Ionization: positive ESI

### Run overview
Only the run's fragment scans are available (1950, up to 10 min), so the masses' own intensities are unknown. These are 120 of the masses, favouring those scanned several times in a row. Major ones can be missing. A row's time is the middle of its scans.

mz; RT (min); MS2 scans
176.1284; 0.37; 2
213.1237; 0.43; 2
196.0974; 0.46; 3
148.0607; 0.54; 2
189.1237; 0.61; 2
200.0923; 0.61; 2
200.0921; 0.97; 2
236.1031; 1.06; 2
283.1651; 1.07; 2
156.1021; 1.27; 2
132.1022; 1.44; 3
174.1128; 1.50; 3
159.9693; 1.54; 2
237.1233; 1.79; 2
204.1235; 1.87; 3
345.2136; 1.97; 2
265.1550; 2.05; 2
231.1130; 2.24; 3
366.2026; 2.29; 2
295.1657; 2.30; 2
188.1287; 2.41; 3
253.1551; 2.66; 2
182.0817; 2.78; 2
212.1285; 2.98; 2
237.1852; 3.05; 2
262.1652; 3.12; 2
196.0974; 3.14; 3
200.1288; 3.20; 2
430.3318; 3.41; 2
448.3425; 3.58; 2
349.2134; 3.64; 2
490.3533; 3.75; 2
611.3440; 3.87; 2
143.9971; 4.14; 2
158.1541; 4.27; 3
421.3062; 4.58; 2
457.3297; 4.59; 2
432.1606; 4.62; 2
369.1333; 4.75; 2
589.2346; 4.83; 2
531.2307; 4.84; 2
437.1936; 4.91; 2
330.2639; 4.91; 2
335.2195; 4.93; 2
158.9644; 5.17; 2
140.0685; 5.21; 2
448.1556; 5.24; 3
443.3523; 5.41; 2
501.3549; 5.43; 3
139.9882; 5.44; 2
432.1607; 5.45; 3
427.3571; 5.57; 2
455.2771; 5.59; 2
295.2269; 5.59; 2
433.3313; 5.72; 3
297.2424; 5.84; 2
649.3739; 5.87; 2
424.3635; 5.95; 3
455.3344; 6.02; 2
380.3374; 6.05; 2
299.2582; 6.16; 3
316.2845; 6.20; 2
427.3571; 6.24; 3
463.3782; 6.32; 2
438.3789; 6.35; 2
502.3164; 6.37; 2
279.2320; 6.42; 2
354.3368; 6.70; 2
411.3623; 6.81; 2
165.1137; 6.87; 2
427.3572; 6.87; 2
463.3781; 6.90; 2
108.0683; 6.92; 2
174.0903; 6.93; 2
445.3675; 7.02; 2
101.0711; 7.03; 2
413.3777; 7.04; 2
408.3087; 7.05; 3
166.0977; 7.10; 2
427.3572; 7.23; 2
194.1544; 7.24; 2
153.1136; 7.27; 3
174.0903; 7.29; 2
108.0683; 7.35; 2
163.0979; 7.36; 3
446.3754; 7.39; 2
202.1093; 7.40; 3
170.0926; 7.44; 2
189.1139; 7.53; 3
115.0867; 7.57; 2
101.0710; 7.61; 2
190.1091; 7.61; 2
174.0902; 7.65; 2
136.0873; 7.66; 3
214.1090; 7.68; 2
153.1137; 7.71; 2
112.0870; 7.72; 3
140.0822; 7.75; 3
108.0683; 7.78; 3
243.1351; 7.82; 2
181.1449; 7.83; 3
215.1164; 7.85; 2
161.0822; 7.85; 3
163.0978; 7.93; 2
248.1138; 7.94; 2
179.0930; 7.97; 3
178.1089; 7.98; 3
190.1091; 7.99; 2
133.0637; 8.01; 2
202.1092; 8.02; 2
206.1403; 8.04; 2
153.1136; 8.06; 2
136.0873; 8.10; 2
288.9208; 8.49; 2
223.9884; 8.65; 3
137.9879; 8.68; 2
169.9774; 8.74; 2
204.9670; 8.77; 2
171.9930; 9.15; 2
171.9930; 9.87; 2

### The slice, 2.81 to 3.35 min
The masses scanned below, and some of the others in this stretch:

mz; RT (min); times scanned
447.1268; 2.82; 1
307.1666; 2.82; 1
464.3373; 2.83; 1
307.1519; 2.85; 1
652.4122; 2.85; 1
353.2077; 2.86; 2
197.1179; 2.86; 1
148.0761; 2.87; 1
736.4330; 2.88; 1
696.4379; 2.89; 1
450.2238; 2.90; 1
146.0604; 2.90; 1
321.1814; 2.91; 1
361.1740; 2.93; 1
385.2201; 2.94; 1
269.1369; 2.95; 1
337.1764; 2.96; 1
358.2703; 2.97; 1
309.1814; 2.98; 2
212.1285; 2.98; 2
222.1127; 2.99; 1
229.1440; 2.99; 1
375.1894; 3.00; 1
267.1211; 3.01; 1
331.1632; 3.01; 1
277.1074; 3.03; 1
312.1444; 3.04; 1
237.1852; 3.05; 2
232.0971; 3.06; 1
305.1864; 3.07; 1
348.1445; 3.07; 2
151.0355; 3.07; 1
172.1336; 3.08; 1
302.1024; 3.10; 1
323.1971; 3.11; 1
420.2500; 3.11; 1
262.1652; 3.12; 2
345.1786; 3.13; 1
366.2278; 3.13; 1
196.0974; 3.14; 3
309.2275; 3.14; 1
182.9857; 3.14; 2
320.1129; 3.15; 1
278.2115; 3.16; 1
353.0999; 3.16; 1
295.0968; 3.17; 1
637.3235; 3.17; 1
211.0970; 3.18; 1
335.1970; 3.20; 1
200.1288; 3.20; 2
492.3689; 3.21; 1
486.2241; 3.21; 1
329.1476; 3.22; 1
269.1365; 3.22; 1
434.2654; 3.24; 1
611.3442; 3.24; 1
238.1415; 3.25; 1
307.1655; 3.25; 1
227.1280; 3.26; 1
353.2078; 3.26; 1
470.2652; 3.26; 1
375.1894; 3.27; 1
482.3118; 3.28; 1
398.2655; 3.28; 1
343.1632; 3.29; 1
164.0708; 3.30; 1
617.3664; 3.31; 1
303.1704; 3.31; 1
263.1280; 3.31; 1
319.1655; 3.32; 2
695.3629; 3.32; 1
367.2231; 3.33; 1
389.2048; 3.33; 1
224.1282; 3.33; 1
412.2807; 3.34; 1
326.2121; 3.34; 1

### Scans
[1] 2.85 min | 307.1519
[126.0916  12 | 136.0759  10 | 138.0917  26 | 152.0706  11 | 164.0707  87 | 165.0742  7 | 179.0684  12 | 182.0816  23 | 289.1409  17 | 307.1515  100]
Tentative composition C15H24NaO5+. Another ion of the same compound would help confirm this. Some main peaks are unassigned, so the spectrum may be mixed.

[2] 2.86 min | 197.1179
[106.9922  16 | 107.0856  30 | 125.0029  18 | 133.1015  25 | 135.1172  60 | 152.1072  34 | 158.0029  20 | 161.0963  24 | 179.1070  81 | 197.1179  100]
Losses from the precursor: H2O to 179.1070, 2 H2O to 161.0963, CH2O2 + H2O to 133.1015. By mass alone: 152.1072 C9H14NO+, 135.1172 C10H15+, 133.1015 C10H13+, 107.0856 C8H11+.

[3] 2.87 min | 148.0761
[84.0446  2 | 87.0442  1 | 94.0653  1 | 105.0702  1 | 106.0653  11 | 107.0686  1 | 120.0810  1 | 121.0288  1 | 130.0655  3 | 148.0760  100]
Composition C9H10NO+; not identified further.

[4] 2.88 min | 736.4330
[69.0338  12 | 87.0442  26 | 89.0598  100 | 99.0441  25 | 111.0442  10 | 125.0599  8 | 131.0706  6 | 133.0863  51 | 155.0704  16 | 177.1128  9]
Ion C32H66NO17+, likely [M+NH4]+ of C32H62O17; structure open.
Structure candidates for C32H62O17 [M+NH4]+, most likely first: OCCOCCOCCOCCOCCOCCOCCOC1COC2C(OCCOCCOCCOCCOCCOCCO)COC12 (in silico) 0.12; not listed 0.88

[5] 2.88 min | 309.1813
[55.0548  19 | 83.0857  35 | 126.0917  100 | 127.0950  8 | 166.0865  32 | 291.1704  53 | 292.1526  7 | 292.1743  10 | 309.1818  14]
Composition C16H25N2O4+; not identified further. A better scan would help confirm this.

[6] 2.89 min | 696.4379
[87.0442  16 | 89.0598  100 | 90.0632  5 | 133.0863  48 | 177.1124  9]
Likely HO-PEG15-OH, OCCOCCOCCOCCOCCOCCOCCOCCOCCOCCOCCOCCOCCOCCOCCO (C30H62O16, [M+NH4]+). Class: Organooxygen compounds.
Structure candidates for C30H62O16 [M+NH4]+, most likely first: HO-PEG15-OH, OCCOCCOCCOCCOCCOCCOCCOCCOCCOCCOCCOCCOCCOCCOCCO 0.89; not listed 0.11

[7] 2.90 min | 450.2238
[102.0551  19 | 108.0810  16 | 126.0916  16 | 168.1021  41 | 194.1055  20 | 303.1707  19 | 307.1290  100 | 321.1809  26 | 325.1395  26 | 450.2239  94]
Ranked ion formulas (unconfirmed): C22H32N3O7+ 0.89. The first would be C22H31N3O7 as [M+H]+. Losses from the precursor: C5H7NO3 to 321.1809. By mass alone: 126.0916 C7H12NO+, 108.0810 C7H10N+, 102.0551 C4H8NO2+.

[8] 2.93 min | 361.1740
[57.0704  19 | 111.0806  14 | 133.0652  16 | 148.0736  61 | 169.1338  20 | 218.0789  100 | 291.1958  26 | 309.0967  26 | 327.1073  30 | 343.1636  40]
Ranked ion formulas (unconfirmed): C17H26N2NaO5+ 0.11. Losses from the precursor: H2O to 343.1636. By mass alone: 169.1338 C9H17N2O+, 111.0806 C7H11O+, 57.0704 C4H9+.

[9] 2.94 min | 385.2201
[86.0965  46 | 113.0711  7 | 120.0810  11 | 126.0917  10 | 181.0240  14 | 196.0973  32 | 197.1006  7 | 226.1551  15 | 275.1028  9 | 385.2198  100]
By mass alone: 126.0917 C7H12NO+, 120.0810 C8H10N+, 113.0711 C5H9N2O+, 86.0965 C5H12N+.

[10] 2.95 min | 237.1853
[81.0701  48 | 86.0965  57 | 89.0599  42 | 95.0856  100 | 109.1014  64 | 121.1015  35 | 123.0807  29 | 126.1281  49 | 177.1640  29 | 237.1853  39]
Losses from the precursor: C2H4O2 to 177.1640. By mass alone: 109.1014 C8H13+, 95.0856 C7H11+, 89.0599 C4H9O2+, 86.0965 C5H12N+, 81.0701 C6H9+.

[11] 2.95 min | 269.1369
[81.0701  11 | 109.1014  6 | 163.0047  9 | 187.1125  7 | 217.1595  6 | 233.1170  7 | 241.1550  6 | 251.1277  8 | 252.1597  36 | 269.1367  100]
Losses from the precursor: H2O to 251.1277, 2 H2O to 233.1170. By mass alone: 109.1014 C8H13+, 81.0701 C6H9+.

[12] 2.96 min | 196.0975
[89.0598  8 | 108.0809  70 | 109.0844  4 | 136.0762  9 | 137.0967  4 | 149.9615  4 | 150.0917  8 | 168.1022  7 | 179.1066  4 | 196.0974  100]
Tentative composition C10H14NO3+.
Structure candidates for C10H13NO3 [M+H]+, most likely first: 3-(5-formyl-2,4-dimethyl-1H-pyrrol-3-yl)propanoic acid, Cc1[nH]c(C=O)c(C)c1CCC(=O)O 0.14; not listed 0.86

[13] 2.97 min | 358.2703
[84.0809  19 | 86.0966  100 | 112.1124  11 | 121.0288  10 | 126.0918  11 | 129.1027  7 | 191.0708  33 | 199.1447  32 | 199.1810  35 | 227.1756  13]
Ion C18H36N3O4+, likely [M+H]+ of C18H35N3O4; structure open.
Structure candidates for C18H35N3O4 [M+H]+, most likely first: Leu-leu-leu, CC(C)CC(N)C(=O)NC(CC(C)C)C(=O)NC(CC(C)C)C(=O)O 0.13; not listed 0.87

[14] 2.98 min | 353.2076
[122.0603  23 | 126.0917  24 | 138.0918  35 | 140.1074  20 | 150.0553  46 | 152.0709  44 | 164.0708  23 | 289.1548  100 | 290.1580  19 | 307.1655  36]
Tentative composition C18H29N2O5+.

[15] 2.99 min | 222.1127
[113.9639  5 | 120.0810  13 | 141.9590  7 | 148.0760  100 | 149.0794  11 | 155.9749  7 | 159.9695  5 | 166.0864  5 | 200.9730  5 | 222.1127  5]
Ion C12H16NO3+, likely [M+H]+ of C12H15NO3; structure open.

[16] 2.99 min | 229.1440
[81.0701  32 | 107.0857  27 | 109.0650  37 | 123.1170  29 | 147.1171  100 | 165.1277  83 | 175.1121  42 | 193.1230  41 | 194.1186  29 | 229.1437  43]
Losses from the precursor: 2 H2O to 193.1230, 3 H2O to 175.1121, CH2O2 + H2O to 165.1277. By mass alone: 165.1277 C11H17O+, 123.1170 C9H15+, 109.0650 C7H9O+, 107.0857 C8H11+, 81.0701 C6H9+.

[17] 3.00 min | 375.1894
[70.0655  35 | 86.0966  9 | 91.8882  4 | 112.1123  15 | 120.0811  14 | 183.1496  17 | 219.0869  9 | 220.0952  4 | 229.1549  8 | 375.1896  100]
By mass alone: 120.0811 C8H10N+, 112.1123 C7H14N+, 86.0966 C5H12N+, 70.0655 C4H8N+.

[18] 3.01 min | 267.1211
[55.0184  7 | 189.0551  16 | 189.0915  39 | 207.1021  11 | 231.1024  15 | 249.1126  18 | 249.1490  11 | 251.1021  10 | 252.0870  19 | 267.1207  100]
Tentative composition C12H20NaO5+. Another ion of the same compound would help confirm this.

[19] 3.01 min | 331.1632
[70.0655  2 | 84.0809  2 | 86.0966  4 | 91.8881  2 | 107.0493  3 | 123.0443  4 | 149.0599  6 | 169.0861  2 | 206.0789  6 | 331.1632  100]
Ion C16H24N2NaO4+, likely [M+Na]+ of C16H24N2O4; structure open. A better scan would help confirm this.

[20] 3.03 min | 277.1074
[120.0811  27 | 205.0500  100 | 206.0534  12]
The ion is best explained as C15H17O5+.

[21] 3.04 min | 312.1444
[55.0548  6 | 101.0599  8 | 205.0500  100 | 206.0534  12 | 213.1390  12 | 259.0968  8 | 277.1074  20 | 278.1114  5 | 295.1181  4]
Ion C15H22NO6+, likely [M+NH4]+ of C15H18O6; structure open. Some main peaks are unassigned, so the spectrum may be mixed.

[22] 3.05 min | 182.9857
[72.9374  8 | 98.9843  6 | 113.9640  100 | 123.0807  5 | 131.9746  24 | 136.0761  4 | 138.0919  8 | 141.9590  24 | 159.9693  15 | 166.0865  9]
Reads as inorganic or metal-containing ion.

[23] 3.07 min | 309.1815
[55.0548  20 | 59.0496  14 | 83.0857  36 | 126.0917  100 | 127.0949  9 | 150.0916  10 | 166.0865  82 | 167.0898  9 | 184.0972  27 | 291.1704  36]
Appears at about the same time as scan 19, and the two masses fit one molecule, C16H24N2O4, as [M+Na]+ there and [M+H]+ here. The ion is then C16H25N2O4+.

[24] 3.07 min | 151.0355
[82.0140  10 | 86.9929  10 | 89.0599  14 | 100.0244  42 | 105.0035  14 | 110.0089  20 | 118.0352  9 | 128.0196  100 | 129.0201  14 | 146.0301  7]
Probably not a sample metabolite as such: magnesium adduct ion, MgC5H7N2O2+.

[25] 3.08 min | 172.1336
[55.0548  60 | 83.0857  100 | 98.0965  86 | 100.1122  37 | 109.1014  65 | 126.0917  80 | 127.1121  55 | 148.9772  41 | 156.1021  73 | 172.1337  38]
Ion C9H18NO2+, likely [M+H]+ of C9H17NO2; structure open.

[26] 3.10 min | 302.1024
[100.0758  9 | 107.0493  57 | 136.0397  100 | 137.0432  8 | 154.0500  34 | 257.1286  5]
Ion C16H16NO5+, likely [M+H]+ of C16H15NO5; structure open. Class: Benzene and substituted derivatives.

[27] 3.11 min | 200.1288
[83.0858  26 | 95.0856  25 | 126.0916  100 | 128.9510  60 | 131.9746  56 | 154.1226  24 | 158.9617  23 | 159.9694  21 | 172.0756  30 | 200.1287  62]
Tentative composition C10H18NO3+. A better scan would help confirm this.

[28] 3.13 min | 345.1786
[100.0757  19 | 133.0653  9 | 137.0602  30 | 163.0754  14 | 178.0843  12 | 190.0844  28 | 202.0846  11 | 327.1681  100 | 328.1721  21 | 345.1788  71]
Tentative composition C17H26N2NaO4+. A better scan would help confirm this.

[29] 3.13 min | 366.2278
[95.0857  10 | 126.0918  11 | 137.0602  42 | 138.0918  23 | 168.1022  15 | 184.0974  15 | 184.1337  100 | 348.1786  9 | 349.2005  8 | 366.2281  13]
Tentative composition C20H32NO5+.

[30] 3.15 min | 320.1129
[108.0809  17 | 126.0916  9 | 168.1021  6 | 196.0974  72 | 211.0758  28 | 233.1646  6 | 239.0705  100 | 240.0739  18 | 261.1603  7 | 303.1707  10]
Composition C16H18NO6+; not identified further.

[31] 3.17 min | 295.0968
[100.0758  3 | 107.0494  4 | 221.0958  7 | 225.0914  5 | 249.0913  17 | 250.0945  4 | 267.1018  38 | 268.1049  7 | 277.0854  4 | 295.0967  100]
Composition C18H15O4+; not identified further.

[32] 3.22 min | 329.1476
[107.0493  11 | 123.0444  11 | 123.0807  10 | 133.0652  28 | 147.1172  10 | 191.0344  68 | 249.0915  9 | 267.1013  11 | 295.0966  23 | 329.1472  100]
Composition C16H22N2NaO4+; not identified further. Another ion of the same compound would help confirm this.

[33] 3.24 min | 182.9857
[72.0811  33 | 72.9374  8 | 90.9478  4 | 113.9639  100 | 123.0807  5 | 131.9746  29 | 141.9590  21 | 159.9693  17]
Probably not a sample metabolite as such: iron adduct ion, FeC5H7N2O2+.

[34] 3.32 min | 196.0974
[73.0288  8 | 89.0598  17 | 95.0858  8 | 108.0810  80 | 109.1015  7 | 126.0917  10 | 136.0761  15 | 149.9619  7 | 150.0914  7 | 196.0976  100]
Tentative composition C10H14NO3+.
Structure candidates for C10H13NO3 [M+H]+, most likely first: 3-(5-formyl-2,4-dimethyl-1H-pyrrol-3-yl)propanoic acid, Cc1[nH]c(C=O)c(C)c1CCC(=O)O 0.13; not listed 0.87

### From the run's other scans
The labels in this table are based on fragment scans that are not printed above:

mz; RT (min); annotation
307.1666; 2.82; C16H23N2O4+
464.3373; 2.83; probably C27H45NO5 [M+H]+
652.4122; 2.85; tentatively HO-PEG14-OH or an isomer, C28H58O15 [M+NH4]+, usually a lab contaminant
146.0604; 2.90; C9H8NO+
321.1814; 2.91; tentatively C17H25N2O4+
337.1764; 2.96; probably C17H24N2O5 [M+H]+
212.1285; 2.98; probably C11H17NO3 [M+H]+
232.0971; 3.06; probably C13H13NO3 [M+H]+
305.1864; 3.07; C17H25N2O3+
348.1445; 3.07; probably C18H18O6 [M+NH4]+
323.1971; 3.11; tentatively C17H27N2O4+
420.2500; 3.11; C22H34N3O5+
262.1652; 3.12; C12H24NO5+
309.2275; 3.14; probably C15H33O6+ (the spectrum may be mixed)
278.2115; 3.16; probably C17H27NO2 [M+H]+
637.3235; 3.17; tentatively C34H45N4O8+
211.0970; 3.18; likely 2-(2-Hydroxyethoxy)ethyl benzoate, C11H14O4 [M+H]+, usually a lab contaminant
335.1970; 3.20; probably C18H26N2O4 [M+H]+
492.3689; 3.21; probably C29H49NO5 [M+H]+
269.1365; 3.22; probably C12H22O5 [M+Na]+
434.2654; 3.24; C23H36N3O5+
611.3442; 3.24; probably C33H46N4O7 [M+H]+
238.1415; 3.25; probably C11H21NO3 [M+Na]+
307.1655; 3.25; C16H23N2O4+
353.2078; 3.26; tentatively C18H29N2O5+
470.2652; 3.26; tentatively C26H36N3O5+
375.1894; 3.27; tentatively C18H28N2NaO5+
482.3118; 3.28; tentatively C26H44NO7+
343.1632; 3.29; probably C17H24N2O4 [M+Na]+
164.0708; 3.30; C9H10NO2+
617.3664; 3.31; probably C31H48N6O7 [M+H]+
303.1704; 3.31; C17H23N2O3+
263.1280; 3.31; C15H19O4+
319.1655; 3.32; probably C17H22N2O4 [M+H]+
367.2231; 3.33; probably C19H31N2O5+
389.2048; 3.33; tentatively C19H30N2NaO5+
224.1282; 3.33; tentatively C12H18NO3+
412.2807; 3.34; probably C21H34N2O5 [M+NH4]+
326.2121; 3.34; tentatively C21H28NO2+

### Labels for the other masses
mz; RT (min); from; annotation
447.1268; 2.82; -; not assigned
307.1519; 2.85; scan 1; tentatively C15H24NaO5+ (the spectrum may be mixed)
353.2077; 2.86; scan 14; tentatively C18H29N2O5+
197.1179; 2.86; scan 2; not assigned
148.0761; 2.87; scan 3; C9H10NO+
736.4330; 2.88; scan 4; probably C32H62O17 [M+NH4]+, in a PEG-type series, so probably a contaminant
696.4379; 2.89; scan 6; likely HO-PEG15-OH, C30H62O16 [M+NH4]+, usually a lab contaminant
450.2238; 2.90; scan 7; not assigned
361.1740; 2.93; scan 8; not assigned
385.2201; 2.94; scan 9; not assigned
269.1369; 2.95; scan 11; not assigned
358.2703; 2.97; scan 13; probably C18H35N3O4 [M+H]+
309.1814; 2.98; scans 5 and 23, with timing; probably [M+H]+ of the molecule that gives 331.1632 (C16H24N2O4)
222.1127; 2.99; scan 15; probably C12H15NO3 [M+H]+
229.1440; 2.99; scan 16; not assigned
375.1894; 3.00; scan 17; not assigned
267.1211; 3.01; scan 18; tentatively C12H20NaO5+
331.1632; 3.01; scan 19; probably C16H24N2O4 [M+Na]+
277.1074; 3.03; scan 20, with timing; probably [M+H-H2O]+ of the molecule that gives 312.1444 (C15H18O6)
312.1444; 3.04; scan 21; probably C15H18O6 [M+NH4]+ (the spectrum may be mixed)
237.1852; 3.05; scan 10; not assigned
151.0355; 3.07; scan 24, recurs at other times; probably a magnesium adduct ion (perhaps background, or a peak's tail)
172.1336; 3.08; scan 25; probably C9H17NO2 [M+H]+
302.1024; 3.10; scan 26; probably C16H15NO5 [M+H]+
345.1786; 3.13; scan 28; tentatively C17H26N2NaO4+
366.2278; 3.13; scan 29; tentatively C20H32NO5+
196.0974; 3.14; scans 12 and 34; tentatively C10H14NO3+
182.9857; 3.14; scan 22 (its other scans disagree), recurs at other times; probably an inorganic or metal-containing ion (perhaps background, or a peak's tail)
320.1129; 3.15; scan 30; C16H18NO6+
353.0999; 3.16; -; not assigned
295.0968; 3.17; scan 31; C18H15O4+
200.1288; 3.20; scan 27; tentatively C10H18NO3+
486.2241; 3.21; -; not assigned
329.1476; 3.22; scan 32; probably C16H22N2NaO4+
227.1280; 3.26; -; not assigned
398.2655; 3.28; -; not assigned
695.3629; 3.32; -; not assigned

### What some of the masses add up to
- At 3.01 min, 2 masses probably come from one molecule, C16H24N2O4: 331.1632 [M+Na]+ and 309.1814 [M+H]+.
- At 3.04 min, 2 masses probably come from one molecule, C15H18O6: 312.1444 [M+NH4]+ and 277.1074 [M+H-H2O]+.